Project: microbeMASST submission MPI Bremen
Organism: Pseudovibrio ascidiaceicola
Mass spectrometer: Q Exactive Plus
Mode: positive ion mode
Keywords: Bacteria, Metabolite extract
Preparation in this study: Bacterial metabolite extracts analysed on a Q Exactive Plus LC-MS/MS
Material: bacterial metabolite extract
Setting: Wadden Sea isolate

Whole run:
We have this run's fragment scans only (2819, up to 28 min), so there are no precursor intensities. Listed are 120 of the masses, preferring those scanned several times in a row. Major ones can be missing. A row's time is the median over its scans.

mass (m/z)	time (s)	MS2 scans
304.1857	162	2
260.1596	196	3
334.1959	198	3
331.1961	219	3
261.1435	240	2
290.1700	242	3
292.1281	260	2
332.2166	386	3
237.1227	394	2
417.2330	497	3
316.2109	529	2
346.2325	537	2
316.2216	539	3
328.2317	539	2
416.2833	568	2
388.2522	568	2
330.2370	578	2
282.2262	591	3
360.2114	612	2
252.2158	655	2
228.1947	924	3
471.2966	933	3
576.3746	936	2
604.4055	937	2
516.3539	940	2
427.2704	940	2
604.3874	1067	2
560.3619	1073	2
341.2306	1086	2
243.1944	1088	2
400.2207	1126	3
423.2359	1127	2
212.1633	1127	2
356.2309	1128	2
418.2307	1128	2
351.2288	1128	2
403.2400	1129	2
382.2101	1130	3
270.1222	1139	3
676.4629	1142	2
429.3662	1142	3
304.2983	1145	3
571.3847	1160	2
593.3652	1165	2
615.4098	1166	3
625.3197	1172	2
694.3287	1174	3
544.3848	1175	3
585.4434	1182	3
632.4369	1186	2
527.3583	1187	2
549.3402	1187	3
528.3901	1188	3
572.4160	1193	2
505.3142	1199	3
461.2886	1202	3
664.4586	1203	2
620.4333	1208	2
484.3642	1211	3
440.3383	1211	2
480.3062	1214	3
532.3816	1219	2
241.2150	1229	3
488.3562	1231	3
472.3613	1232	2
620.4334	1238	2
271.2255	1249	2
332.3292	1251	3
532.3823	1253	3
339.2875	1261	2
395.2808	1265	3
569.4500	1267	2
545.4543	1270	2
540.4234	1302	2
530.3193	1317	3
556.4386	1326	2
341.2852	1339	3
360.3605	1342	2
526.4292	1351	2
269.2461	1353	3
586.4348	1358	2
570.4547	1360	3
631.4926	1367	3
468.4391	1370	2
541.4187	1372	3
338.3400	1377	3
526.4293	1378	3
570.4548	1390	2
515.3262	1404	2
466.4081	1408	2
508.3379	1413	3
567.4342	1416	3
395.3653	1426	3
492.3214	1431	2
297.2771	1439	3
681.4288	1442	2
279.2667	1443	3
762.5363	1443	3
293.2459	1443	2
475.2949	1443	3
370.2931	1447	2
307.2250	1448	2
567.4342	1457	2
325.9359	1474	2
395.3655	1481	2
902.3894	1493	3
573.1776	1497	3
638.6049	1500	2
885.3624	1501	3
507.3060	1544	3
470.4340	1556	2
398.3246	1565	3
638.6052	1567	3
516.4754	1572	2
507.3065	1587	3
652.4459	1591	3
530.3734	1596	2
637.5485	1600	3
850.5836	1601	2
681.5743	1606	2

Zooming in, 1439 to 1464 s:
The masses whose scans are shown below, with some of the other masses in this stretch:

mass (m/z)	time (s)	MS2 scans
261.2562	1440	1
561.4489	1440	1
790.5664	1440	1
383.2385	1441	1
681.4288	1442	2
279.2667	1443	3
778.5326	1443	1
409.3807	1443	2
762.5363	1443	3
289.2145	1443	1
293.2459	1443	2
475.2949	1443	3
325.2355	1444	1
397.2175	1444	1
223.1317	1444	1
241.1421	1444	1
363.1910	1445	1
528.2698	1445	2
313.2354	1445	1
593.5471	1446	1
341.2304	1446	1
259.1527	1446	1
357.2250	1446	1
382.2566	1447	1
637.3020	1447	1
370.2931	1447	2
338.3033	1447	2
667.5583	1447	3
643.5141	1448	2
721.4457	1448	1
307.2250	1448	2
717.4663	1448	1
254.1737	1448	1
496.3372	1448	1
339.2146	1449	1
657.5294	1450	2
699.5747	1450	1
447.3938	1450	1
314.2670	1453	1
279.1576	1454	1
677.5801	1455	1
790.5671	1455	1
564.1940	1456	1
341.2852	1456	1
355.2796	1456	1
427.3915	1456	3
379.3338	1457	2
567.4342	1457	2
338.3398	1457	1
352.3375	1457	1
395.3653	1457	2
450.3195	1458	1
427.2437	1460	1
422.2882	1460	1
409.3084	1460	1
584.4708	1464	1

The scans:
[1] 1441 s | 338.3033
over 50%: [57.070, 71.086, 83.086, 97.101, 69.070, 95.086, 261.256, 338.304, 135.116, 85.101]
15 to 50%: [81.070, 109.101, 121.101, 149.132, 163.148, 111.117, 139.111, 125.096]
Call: Best ion formula, uncertain: C21H40NO2+.
Peak assignments: 338.304 C21H40NO2+ precursor | 261.256 C19H33+ loss of C2H7NO2 | 163.148 C12H19+ | 149.132 C11H17+ | 139.111 C9H15O+ | 135.116 C10H15+ | 125.096 C8H13O+ | 121.101 C9H13+ | 111.117 C8H15+ | 109.101 C8H13+ | 97.101 C7H13+ | 95.086 C7H11+ | 85.101 C6H13+ | 83.086 C6H11+ | 81.070 C6H9+ | 71.086 C5H11+ | 69.070 C5H9+ | 57.070 C4H9+

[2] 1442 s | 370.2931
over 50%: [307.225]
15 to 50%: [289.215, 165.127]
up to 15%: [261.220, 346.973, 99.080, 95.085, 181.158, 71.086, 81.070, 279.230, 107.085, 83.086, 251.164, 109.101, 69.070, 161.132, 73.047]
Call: Likely formula C21H36O4 ([M+NH4]+, ion C21H40NO4+).
Peak assignments: 307.225 C19H31O3+ | 289.215 C19H29O2+ | 279.230 C18H31O2+ loss of C3H9NO2 | 181.158 C12H21O+ | 165.127 C11H17O+ | 109.101 C8H13+ | 107.085 C8H11+ | 99.080 C6H11O+ | 95.085 C7H11+ | 83.086 C6H11+ | 81.070 C6H9+ | 71.086 C5H11+ | 69.070 C5H9+

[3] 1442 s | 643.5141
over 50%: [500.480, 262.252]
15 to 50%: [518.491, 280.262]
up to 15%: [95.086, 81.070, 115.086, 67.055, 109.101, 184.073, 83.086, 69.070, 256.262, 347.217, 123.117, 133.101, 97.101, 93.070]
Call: Tentatively CCCCCCCCCC=CCCC=CC(O)C(COP(=O)(O)CCN)NC(=O)CCCCCCCCCCCCCCC or a related isomer (C36H71N2O5P, [M+H]+). Likely class: Sphingolipids.
Candidates for C36H71N2O5P [M+H]+, with the chance of each: CCCCCCCCCC=CCCC=CC(O)C(COP(=O)(O)CCN)NC(=O)CCCCCCCCCCCCCCC (0.28) | something else (0.72)
Peak assignments: 518.491 C34H64NO2+ | 500.480 C34H62NO+ | 280.262 C18H34NO+ | 262.252 C18H32N+ | 184.073 C5H15NO4P+ | 115.086 C5H11N2O+ | 109.101 C8H13+ | 95.086 C7H11+ | 83.086 C6H11+ | 81.070 C6H9+ | 69.070 C5H9+ | 67.055 C5H7+

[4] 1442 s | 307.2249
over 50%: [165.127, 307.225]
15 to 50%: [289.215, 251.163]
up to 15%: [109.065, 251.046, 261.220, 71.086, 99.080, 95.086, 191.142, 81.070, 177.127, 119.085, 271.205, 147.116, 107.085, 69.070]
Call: Composition C19H31O3+; not identified further.
Peak assignments: 307.225 C19H31O3+ precursor | 289.215 C19H29O2+ loss of H2O | 271.205 C19H27O+ loss of 2 H2O | 261.220 C18H29O+ loss of CH2O2 | 251.163 C15H23O3+ loss of C4H8 | 191.142 C13H19O+ | 177.127 C12H17O+ | 165.127 C11H17O+ | 147.116 C11H15+ | 119.085 C9H11+ | 109.065 C7H9O+ | 107.085 C8H11+ | 99.080 C6H11O+ | 95.086 C7H11+ | 81.070 C6H9+ | 71.086 C5H11+ | 69.070 C5H9+

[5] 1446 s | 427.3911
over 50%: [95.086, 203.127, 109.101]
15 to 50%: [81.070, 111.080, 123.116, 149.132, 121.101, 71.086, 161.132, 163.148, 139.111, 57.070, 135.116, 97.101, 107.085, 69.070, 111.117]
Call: Composition C30H51O+; not identified further.
Peak assignments: 163.148 C12H19+ | 161.132 C12H17+ | 149.132 C11H17+ | 139.111 C9H15O+ | 135.116 C10H15+ | 123.116 C9H15+ | 121.101 C9H13+ | 111.117 C8H15+ | 111.080 C7H11O+ | 109.101 C8H13+ | 107.085 C8H11+ | 97.101 C7H13+ | 95.086 C7H11+ | 81.070 C6H9+ | 71.086 C5H11+ | 69.070 C5H9+ | 57.070 C4H9+

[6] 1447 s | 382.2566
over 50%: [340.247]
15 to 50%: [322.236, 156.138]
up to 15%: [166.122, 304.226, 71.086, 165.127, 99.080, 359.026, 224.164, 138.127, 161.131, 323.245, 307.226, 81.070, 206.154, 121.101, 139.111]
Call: Composition C21H36NO5+; not identified further.
Peak assignments: 340.247 C19H34NO4+ loss of C2H2O | 322.236 C19H32NO3+ loss of C2H4O2 | 304.226 C19H30NO2+ loss of C2H6O3 | 224.164 C13H22NO2+ | 166.122 C10H16NO+ | 165.127 C11H17O+ | 156.138 C9H18NO+ | 138.127 C9H16N+ | 99.080 C6H11O+ | 71.086 C5H11+

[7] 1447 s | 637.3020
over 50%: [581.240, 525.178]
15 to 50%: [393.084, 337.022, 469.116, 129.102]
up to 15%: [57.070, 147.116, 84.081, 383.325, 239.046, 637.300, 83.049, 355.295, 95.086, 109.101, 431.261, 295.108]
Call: Precursor loses C4H8 to 581.240. Small ions: 147.116 C11H15+, 129.102 C6H13N2O+, 84.081 C5H10N+.

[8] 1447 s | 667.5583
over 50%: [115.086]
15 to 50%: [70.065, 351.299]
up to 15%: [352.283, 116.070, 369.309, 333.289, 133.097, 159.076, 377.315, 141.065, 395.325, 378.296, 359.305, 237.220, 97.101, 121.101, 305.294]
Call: Likely formula C39H74N2O6 ([M+H]+, ion C39H75N2O6+). Likely class: Carboxylic acids and derivatives.
Candidates for C39H74N2O6 [M+H]+, with the chance of each: CCCCCCC=CCCCCCCCC(O)CC(=O)OC(CCCCCCCCCCCCC)CC(=O)NC(CCCN)C(=O)O (in silico) (0.11) | something else (0.89)
Peak assignments: 369.309 C21H41N2O3+ | 352.283 C21H38NO3+ | 351.299 C21H39N2O2+ | 333.289 C21H37N2O+ | 133.097 C5H13N2O2+ | 116.070 C5H10NO2+ | 115.086 C5H11N2O+ | 70.065 C4H8N+

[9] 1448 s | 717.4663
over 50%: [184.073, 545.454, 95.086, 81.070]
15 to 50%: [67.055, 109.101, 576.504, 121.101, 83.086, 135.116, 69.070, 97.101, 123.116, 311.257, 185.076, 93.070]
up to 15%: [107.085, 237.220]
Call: Formula candidates: C38H70O10P+, score 0.78; C40H65N2O9+, score 0.09. The first would be C38H69O10P as [M+H]+. If C38H70O10P+: fragments: 545.454 C35H61O4+, 311.257 C19H35O3+, 237.220 C16H29O+, 135.116 C10H15+, 123.116 C9H15+, 121.101 C9H13+, 109.101 C8H13+, 107.085 C8H11+, 97.101 C7H13+, 95.086 C7H11+, 93.070 C7H9+, 83.086 C6H11+, 81.070 C6H9+, 69.070 C5H9+, 67.055 C5H7+.

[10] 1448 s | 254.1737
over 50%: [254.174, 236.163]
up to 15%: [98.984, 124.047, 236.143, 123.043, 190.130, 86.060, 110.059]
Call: Best ion formula, uncertain: C14H24NO3+.
Peak assignments: 254.174 C14H24NO3+ precursor | 236.163 C14H22NO2+ loss of H2O

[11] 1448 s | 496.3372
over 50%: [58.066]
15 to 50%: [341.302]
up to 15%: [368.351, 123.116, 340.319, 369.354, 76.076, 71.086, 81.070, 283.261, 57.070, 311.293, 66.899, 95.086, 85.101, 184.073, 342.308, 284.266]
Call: Composition C24H51NO7P+; not identified further. Likely class: Glycerophospholipids.
Peak assignments: 368.351 C23H46NO2+ | 340.319 C21H42NO2+ | 311.293 C20H39O2+ | 283.261 C18H35O2+ | 123.116 C9H15+ | 81.070 C6H9+ | 76.076 C3H10NO+ | 71.086 C5H11+ | 58.066 C3H8N+ | 57.070 C4H9+

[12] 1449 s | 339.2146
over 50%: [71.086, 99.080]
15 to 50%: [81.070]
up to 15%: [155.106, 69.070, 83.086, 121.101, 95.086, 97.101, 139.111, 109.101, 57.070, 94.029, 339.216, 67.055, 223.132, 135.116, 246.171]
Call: Formula candidates: C19H31O5+, score 0.80. If C19H31O5+: assigned product ions: 223.132 C13H19O3+, 155.106 C9H15O2+, 139.111 C9H15O+, 135.116 C10H15+, 121.101 C9H13+, 109.101 C8H13+, 99.080 C6H11O+, 97.101 C7H13+, 95.086 C7H11+, 83.086 C6H11+, 81.070 C6H9+, 71.086 C5H11+, 69.070 C5H9+, 67.055 C5H7+, 57.070 C4H9+.

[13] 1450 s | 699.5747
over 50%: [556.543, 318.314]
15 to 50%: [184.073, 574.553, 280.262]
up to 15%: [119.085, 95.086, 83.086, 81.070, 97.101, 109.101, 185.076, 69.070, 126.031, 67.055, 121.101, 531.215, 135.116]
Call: Small ions: 119.085 C9H11+, 95.086 C7H11+, 83.086 C6H11+, 81.070 C6H9+.

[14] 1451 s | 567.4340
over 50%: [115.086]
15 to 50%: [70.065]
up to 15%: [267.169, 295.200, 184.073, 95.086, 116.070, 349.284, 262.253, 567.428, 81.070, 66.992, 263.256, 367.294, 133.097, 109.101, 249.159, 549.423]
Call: Likely formula C32H58N2O6 ([M+H]+, ion C32H59N2O6+). Likely class: Carboxylic acids and derivatives.
Peak assignments: 367.294 C21H39N2O3+ | 349.284 C21H37N2O2+ | 295.200 C16H27N2O3+ | 267.169 C14H23N2O3+ | 262.253 C18H32N+ | 133.097 C5H13N2O2+ | 116.070 C5H10NO2+ | 115.086 C5H11N2O+ | 95.086 C7H11+ | 81.070 C6H9+ | 70.065 C4H8N+

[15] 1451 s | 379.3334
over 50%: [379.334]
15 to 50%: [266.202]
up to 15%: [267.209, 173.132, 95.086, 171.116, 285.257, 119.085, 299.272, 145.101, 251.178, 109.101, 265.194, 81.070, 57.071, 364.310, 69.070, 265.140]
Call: Best ion formula, uncertain: C28H43+. Likely class: Steroids and steroid derivatives.
Peak assignments: 379.334 C28H43+ precursor | 299.272 C22H35+ loss of C6H8 | 285.257 C21H33+ loss of C7H10 | 267.209 C20H27+ | 266.202 C20H26+• | 265.194 C20H25+ | 251.178 C19H23+ | 173.132 C13H17+ | 171.116 C13H15+ | 145.101 C11H13+ | 119.085 C9H11+ | 109.101 C8H13+ | 95.086 C7H11+ | 81.070 C6H9+ | 69.070 C5H9+ | 57.071 C4H9+

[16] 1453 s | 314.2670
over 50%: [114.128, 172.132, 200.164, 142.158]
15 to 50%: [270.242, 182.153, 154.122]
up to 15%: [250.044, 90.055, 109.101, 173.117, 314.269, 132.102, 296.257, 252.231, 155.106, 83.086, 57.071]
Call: Best ion formula, uncertain: C18H36NO3+.
Peak assignments: 314.269 C18H36NO3+ precursor | 296.257 C18H34NO2+ loss of H2O | 270.242 C16H32NO2+ loss of C2H4O | 252.231 C16H30NO+ loss of C2H6O2 | 200.164 C11H22NO2+ | 182.153 C11H20NO+ | 173.117 C9H17O3+ | 172.132 C9H18NO2+ | 155.106 C9H15O2+ | 154.122 C9H16NO+ | 142.158 C9H20N+ | 132.102 C6H14NO2+ | 114.128 C7H16N+ | 109.101 C8H13+ | 90.055 C3H8NO2+ | 83.086 C6H11+

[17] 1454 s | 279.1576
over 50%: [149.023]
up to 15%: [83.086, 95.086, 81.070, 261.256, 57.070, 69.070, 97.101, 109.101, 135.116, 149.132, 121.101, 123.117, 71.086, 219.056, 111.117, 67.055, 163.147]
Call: Likely Dibutyl phthalate, CCCCOC(=O)c1ccccc1C(=O)OCCCC or a close isomer (C16H22O4, [M+H]+). Likely class: Benzene and substituted derivatives.
Candidates for C16H22O4 [M+H]+, with the chance of each: Dibutyl phthalate, CCCCOC(=O)c1ccccc1C(=O)OCCCC (0.46) | Diisobutyl phthalate, CC(C)COC(=O)c1ccccc1C(=O)OCC(C)C (0.05) | something else (0.49)
Peak assignments: 149.132 C11H17+ | 149.023 C8H5O3+ | 135.116 C10H15+ | 123.117 C9H15+ | 121.101 C9H13+ | 109.101 C8H13+ | 97.101 C7H13+ | 95.086 C7H11+ | 83.086 C6H11+ | 81.070 C6H9+ | 71.086 C5H11+ | 69.070 C5H9+ | 57.070 C4H9+

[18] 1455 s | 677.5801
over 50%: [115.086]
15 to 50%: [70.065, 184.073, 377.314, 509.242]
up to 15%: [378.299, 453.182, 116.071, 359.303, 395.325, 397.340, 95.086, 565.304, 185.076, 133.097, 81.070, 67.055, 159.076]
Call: Tentatively CCCC=CCC=CCCCCCCCC(=O)OC(CCCCCCCCCCC)CCCCCCCC(=O)NC(CCCN)C(=O)O or a related isomer (C41H76N2O5, [M+H]+).
Peak assignments: 395.325 C23H43N2O3+ | 378.299 C23H40NO3+ | 377.314 C23H41N2O2+ | 133.097 C5H13N2O2+ | 116.071 C5H10NO2+ | 115.086 C5H11N2O+ | 95.086 C7H11+ | 81.070 C6H9+ | 70.065 C4H8N+

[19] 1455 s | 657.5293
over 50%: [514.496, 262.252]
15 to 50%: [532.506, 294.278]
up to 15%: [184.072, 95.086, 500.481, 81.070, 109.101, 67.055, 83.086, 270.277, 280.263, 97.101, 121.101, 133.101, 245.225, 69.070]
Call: Best ion formula, uncertain: C37H74N2O5P+.
Candidates for C37H73N2O5P [M+H]+, with the chance of each: CCCCCCCCCC=CCCC=CC(O)C(COP(=O)(O)CCN)NC(=O)CCCCCCCCCCCCCCCC (in silico) (0.16) | something else (0.84)
Peak assignments: 532.506 C35H66NO2+ | 514.496 C35H64NO+ | 500.481 C34H62NO+ | 294.278 C19H36NO+ | 262.252 C18H32N+ | 184.072 C5H15NO4P+ | 109.101 C8H13+ | 95.086 C7H11+ | 83.086 C6H11+ | 81.070 C6H9+ | 67.055 C5H7+

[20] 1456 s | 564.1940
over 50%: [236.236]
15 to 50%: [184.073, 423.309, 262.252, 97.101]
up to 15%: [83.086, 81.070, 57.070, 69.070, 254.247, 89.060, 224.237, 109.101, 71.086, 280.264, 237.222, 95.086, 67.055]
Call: Small ions: 109.101 C8H13+, 97.101 C7H13+, 95.086 C7H11+, 89.060 C4H9O2+, 83.086 C6H11+, 81.070 C6H9+, 71.086 C5H11+, 69.070 C5H9+, 67.055 C5H7+.

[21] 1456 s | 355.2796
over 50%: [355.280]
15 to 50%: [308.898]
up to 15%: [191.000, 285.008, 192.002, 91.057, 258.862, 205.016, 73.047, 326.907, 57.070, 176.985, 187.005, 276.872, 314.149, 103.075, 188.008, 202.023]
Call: Small ions: 103.075 C5H11O2+, 57.070 C4H9+.

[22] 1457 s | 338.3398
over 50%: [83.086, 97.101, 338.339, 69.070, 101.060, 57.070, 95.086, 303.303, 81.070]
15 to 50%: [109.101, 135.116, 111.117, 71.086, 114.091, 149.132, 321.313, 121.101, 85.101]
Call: Lipid FA 22:1 amide (C22H43NO, [M+H]+), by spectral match. Compound class: fatty acid amide.
Peak assignments: 338.339 C22H44NO+ precursor | 303.303 C22H39+ loss of H2O + NH3 | 149.132 C11H17+ | 135.116 C10H15+ | 121.101 C9H13+ | 114.091 C6H12NO+ | 111.117 C8H15+ | 109.101 C8H13+ | 97.101 C7H13+ | 95.086 C7H11+ | 85.101 C6H13+ | 83.086 C6H11+ | 81.070 C6H9+ | 71.086 C5H11+ | 69.070 C5H9+ | 57.070 C4H9+

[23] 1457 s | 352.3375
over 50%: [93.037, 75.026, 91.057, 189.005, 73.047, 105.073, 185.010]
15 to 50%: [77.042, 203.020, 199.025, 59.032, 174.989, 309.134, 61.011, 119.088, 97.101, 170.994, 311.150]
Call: Small ions: 97.101 C7H13+.

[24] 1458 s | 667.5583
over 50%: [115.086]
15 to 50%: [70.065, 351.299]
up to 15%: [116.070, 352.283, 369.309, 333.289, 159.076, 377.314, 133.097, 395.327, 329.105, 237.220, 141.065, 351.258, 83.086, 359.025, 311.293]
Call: Likely formula C39H74N2O6 ([M+H]+, ion C39H75N2O6+). Likely class: Carboxylic acids and derivatives.
Candidates for C39H74N2O6 [M+H]+, with the chance of each: CCCCCCC=CCCCCCCCC(O)CC(=O)OC(CCCCCCCCCCCCC)CC(=O)NC(CCCN)C(=O)O (in silico) (0.11) | something else (0.89)
Peak assignments: 369.309 C21H41N2O3+ | 352.283 C21H38NO3+ | 351.299 C21H39N2O2+ | 333.289 C21H37N2O+ | 116.070 C5H10NO2+ | 115.086 C5H11N2O+ | 70.065 C4H8N+

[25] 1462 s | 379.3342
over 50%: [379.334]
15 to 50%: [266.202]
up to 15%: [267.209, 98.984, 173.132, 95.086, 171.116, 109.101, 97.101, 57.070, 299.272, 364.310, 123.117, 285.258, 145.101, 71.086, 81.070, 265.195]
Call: Best ion formula, uncertain: C28H43+. Likely class: Steroids and steroid derivatives.
Peak assignments: 379.334 C28H43+ precursor | 299.272 C22H35+ loss of C6H8 | 285.258 C21H33+ loss of C7H10 | 266.202 C20H26+• | 265.195 C20H25+ | 173.132 C13H17+ | 171.116 C13H15+ | 145.101 C11H13+ | 123.117 C9H15+ | 109.101 C8H13+ | 97.101 C7H13+ | 95.086 C7H11+ | 81.070 C6H9+ | 71.086 C5H11+ | 57.070 C4H9+

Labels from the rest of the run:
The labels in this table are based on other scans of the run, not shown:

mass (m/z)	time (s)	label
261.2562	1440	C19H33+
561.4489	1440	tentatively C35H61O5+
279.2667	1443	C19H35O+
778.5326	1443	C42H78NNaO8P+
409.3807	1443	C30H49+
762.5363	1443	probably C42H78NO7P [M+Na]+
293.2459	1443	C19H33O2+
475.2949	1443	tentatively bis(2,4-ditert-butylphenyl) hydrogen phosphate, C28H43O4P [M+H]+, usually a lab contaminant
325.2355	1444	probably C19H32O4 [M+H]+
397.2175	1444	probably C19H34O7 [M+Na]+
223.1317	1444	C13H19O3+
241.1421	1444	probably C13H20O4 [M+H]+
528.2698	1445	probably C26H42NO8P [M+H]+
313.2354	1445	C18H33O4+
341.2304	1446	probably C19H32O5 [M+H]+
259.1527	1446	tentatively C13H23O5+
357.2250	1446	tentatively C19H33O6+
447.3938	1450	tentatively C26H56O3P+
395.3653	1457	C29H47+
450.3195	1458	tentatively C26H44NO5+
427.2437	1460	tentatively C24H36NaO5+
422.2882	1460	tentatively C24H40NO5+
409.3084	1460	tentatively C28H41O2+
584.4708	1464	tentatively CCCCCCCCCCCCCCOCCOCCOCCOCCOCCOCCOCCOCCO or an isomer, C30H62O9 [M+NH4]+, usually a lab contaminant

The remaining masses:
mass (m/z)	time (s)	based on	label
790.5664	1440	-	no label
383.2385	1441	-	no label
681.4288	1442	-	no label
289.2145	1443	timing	probably [M+H-2H2O]+ of the molecule that gives 325.2355 (C19H32O4)
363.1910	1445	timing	probably [M+K]+ of the molecule that gives 325.2355 (C19H32O4)
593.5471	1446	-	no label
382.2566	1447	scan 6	C21H36NO5+
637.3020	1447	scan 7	no label
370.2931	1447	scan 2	probably C21H36O4 [M+NH4]+
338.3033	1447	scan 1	tentatively C21H40NO2+
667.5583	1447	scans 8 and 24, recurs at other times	probably C39H74N2O6 [M+H]+ (perhaps background, or a peak's tail)
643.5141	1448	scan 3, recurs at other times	tentatively CCCCCCCCCC=CCCC=CC(O)C(COP(=O)(O)CCN)NC(=O)CCCCCCCCCCCCCCC or an isomer, C36H71N2O5P [M+H]+ (perhaps background, or a peak's tail)
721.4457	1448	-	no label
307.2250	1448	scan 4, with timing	probably [M+H-H2O]+ of the molecule that gives 325.2355 (C19H32O4)
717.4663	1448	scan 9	no label
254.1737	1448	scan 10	tentatively C14H24NO3+
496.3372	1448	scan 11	C24H51NO7P+
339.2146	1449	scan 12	no label
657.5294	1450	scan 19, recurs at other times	tentatively C37H74N2O5P+ (perhaps background, or a peak's tail)
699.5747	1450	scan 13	no label
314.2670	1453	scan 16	tentatively C18H36NO3+
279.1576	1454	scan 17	likely Dibutyl phthalate or an isomer, C16H22O4 [M+H]+, usually a lab contaminant
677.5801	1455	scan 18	tentatively CCCC=CCC=CCCCCCCCC(=O)OC(CCCCCCCCCCC)CCCCCCCC(=O)NC(CCCN)C(=O)O or an isomer, C41H76N2O5 [M+H]+
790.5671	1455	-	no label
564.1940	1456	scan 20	no label
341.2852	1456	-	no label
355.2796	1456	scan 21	no label
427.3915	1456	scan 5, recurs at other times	C30H51O+ (perhaps background, or a peak's tail)
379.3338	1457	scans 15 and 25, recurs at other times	tentatively C28H43+ (perhaps background, or a peak's tail)
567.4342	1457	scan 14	probably C32H58N2O6 [M+H]+
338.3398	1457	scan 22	putatively FA 22:1 amide, C22H43NO [M+H]+, usually a lab contaminant
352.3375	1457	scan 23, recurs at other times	no label (perhaps background, or a peak's tail)

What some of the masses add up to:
- At 1444 s, 4 masses probably come from one molecule, C19H32O4: 325.2355 [M+H]+, 363.1910 [M+K]+, 307.2250 [M+H-H2O]+ and 289.2145 [M+H-2H2O]+.